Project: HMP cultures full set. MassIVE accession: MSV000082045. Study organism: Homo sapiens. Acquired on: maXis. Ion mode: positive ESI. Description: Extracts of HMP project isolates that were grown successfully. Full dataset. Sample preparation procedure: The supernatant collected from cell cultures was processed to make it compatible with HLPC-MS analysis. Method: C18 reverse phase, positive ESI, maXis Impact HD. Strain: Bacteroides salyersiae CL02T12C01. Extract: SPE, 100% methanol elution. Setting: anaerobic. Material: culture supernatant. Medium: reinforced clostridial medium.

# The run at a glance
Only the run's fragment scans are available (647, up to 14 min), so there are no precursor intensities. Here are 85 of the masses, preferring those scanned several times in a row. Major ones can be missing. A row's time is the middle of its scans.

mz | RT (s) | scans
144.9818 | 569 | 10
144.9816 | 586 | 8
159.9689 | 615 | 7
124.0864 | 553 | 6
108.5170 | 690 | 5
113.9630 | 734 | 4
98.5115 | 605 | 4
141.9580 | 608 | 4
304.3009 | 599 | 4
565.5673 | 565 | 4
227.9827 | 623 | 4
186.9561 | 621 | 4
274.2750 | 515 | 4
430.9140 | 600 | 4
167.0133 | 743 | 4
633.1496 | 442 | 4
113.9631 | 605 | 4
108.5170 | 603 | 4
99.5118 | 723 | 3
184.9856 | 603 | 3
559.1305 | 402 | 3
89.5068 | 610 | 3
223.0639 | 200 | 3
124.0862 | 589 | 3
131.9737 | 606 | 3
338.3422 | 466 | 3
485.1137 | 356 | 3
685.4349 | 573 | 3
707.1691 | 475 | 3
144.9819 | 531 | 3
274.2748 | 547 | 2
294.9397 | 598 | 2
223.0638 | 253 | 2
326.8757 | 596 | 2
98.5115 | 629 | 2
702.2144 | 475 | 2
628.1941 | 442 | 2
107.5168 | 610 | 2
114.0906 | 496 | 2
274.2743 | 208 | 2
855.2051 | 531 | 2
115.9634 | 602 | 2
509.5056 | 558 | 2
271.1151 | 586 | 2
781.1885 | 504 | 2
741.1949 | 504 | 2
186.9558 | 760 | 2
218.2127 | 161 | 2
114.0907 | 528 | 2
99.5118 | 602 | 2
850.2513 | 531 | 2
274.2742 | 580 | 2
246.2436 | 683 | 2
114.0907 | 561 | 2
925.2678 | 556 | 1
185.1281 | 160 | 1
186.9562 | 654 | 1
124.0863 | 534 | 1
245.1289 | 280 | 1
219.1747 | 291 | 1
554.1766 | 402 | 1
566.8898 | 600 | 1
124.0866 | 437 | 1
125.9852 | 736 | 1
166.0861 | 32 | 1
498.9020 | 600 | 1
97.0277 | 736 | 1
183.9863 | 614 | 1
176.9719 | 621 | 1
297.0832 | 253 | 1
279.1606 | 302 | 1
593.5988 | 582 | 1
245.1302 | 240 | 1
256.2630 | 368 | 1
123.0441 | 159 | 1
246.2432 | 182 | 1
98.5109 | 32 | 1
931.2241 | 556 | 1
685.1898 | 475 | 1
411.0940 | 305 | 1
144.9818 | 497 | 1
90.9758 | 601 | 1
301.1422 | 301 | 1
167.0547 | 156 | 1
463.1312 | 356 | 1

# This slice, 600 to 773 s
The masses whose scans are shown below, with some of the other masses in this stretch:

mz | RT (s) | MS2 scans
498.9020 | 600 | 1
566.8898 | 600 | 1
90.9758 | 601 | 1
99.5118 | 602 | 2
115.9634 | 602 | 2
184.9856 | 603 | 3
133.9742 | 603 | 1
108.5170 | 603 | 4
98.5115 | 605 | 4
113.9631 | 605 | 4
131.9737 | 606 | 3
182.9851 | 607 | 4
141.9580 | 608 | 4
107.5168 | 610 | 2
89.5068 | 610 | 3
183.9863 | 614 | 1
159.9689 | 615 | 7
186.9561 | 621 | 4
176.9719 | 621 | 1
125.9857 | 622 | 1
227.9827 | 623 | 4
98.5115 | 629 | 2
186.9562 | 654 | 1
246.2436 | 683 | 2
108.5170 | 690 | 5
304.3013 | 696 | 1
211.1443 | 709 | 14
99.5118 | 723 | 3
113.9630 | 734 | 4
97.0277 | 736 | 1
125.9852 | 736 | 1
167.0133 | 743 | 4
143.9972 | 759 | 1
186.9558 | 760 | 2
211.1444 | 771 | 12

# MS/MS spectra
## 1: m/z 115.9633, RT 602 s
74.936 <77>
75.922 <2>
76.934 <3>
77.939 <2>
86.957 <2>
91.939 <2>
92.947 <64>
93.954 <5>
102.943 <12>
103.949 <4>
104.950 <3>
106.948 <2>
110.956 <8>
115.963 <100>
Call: Reads as inorganic or metal-containing ion.

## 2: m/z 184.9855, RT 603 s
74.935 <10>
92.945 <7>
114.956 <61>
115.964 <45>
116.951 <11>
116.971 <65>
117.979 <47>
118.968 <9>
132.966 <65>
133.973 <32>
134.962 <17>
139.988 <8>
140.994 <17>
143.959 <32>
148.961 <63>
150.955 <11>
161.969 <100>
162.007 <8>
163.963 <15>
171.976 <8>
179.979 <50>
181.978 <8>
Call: Reads as inorganic or metal-containing ion.

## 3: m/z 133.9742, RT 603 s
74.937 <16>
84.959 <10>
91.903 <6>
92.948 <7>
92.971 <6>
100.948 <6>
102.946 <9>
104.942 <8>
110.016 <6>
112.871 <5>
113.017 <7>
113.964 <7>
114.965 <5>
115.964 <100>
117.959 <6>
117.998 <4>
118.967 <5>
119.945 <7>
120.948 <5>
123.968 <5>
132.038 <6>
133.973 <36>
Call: Reads as inorganic or metal-containing ion. A better scan would help confirm this.

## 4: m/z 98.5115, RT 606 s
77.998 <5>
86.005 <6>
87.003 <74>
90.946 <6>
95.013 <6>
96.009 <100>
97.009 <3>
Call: No formula scored well. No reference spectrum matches.

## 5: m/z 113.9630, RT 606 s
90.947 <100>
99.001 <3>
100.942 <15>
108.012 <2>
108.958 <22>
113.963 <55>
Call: Reads as inorganic or metal-containing ion.

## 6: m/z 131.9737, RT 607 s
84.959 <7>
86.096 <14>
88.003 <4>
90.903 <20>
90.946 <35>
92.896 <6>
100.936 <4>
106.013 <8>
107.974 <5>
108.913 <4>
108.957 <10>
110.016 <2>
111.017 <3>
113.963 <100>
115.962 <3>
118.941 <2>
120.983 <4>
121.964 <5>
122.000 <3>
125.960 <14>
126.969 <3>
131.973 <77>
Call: Reads as inorganic or metal-containing ion.

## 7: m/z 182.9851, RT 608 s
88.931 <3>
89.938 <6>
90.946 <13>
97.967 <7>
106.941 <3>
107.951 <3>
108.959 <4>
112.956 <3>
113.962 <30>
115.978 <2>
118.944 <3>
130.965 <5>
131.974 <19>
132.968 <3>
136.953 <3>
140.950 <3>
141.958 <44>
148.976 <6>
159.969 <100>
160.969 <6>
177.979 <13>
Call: Reads as inorganic or metal-containing ion.

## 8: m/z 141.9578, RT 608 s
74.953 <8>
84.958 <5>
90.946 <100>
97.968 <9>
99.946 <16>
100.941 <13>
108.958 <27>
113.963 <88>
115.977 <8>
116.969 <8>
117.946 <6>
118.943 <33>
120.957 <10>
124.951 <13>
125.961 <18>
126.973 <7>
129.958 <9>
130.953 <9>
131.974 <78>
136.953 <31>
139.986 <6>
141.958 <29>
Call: Reads as inorganic or metal-containing ion.

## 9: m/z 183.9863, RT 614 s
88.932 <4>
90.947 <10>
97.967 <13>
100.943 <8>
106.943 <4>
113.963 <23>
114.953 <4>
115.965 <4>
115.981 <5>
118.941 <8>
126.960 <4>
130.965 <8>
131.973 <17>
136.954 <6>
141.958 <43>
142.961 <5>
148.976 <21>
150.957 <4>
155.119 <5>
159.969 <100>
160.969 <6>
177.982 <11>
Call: Reads as inorganic or metal-containing ion.

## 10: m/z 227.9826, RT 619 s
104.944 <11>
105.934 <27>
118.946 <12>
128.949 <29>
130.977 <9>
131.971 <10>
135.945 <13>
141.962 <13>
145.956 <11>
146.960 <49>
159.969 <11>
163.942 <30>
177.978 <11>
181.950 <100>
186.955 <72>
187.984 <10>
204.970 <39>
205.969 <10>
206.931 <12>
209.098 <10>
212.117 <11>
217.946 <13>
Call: Reads as inorganic or metal-containing ion. A better scan would help confirm this.

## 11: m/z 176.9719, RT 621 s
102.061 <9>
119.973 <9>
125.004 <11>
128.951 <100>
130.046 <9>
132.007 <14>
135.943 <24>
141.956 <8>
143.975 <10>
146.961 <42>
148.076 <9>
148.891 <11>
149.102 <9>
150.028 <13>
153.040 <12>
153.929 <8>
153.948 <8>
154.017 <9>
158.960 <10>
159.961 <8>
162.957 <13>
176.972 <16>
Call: Losses from the precursor: CH2O to 146.961. Assigned product ions: 158.960 CH5O5P2+, 146.961 H5O5P2+. Ion formula probably CH7O6P2+.

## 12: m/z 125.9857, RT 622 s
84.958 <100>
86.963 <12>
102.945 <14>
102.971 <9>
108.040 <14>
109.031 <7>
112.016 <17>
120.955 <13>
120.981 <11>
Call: Reads as calcium adduct ion (CaC3H4NO2+).

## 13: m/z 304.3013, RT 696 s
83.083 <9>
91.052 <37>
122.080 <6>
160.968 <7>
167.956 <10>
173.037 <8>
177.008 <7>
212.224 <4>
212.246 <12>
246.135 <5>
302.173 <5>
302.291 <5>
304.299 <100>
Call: The ion is C21H38N+. A better scan would help confirm this.

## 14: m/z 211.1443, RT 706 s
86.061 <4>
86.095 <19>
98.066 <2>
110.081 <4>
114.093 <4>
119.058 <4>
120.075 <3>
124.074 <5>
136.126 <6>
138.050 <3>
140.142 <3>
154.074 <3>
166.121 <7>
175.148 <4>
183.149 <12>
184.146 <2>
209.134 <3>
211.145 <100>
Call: Losses from the precursor: CO to 183.149. Peaks explained: 183.149 C10H19N2O+, 86.095 C5H12N+. Ion C11H19N2O2+, likely [M+H]+ of C11H18N2O2; structure open.

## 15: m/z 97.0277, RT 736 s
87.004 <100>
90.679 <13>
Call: Ion formula probably C5H5O2+. A better scan would help confirm this. Some main peaks are unassigned, so the spectrum may be mixed.

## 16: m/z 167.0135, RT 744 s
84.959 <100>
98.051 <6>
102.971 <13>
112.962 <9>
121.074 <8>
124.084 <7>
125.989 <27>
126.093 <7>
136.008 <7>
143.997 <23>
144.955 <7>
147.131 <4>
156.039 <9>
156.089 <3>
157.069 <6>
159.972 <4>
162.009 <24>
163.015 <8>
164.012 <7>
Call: Reads as manganese adduct ion (MnC6H10NO+).

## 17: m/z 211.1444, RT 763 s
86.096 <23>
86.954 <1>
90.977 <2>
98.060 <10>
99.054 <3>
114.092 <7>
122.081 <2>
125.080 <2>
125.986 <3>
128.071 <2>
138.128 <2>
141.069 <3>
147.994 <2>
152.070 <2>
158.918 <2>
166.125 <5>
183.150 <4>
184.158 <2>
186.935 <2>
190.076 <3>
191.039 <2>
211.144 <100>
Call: Fragments: 98.060 C5H8NO+, 86.096 C5H12N+. The ion is C11H19N2O2+.
Possible structures for C11H18N2O2 [M+H]+ (probability): Cyclo(proline-leucine), CC(C)CC1NC(=O)C2CCCN2C1=O 0.10; CCCCC1NC(=O)C2CCCN2C1=O 0.08; something else 0.82

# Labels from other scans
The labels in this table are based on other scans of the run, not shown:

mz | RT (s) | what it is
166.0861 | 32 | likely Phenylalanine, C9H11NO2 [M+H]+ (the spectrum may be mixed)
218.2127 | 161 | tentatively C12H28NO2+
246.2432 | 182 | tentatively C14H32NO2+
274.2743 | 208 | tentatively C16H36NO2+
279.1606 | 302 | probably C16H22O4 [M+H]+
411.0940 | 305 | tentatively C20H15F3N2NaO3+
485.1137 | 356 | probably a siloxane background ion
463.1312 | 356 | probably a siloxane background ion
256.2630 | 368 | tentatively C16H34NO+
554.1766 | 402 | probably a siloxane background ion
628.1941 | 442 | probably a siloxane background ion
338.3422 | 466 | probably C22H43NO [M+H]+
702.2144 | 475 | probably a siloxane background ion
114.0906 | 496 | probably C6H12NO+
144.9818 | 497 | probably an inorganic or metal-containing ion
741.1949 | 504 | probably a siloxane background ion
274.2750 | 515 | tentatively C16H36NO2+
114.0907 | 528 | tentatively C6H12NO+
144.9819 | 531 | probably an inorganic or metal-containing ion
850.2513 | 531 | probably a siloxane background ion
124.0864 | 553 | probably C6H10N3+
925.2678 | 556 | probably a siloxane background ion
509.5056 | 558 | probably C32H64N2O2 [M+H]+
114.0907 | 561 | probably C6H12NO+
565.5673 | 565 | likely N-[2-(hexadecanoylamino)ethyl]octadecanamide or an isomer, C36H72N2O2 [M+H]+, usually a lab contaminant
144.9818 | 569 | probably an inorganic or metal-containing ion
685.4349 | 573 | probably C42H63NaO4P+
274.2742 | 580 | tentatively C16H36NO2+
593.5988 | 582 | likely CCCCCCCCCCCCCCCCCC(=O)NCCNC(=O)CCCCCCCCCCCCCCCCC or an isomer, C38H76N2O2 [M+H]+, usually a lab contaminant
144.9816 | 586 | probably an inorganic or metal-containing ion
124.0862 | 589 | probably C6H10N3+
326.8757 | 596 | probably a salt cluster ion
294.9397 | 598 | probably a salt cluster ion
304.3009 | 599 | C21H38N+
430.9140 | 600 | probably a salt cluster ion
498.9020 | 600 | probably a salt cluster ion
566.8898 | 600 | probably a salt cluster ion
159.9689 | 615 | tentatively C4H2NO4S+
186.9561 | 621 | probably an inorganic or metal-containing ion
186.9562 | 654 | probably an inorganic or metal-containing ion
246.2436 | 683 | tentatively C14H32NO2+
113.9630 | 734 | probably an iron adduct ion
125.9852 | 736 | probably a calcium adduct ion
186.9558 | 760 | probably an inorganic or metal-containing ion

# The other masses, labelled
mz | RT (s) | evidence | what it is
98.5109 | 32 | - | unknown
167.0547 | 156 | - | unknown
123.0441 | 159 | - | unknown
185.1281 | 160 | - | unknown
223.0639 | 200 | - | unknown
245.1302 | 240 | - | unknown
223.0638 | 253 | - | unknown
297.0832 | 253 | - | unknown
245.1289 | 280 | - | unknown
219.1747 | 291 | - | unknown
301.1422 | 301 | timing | probably [M+Na]+ of the molecule that gives 279.1606 (C16H22O4)
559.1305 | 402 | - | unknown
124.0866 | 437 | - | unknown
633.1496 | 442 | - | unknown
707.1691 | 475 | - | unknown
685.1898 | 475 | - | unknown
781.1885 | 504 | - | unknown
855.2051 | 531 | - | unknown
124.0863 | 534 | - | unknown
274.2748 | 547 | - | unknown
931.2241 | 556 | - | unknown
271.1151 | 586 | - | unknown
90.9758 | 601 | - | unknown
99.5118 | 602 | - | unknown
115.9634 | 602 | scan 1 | probably an inorganic or metal-containing ion
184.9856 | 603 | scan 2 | probably an inorganic or metal-containing ion
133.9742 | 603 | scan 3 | probably an inorganic or metal-containing ion
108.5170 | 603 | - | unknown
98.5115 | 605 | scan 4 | unknown
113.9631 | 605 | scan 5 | probably an inorganic or metal-containing ion
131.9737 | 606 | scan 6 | probably an inorganic or metal-containing ion
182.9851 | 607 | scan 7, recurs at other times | probably an inorganic or metal-containing ion (perhaps background, or a peak's tail)
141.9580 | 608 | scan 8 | probably an inorganic or metal-containing ion
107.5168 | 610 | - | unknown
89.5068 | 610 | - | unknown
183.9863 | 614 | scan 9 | probably an inorganic or metal-containing ion
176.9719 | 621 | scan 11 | tentatively CH7O6P2+
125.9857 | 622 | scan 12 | probably a calcium adduct ion
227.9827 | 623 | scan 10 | probably an inorganic or metal-containing ion
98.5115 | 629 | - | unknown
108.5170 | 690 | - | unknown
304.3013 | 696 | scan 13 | probably C21H38N+
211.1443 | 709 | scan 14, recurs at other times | probably C11H18N2O2 [M+H]+ (perhaps background, or a peak's tail)
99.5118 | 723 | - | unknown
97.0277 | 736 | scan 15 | tentatively C5H5O2+ (the spectrum may be mixed)
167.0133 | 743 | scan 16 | probably a manganese adduct ion
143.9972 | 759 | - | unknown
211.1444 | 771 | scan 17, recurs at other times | C11H19N2O2+ (perhaps background, or a peak's tail)

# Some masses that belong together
- At 302 s, 2 masses probably come from one molecule, C16H22O4: 279.1606 [M+H]+ and 301.1422 [M+Na]+.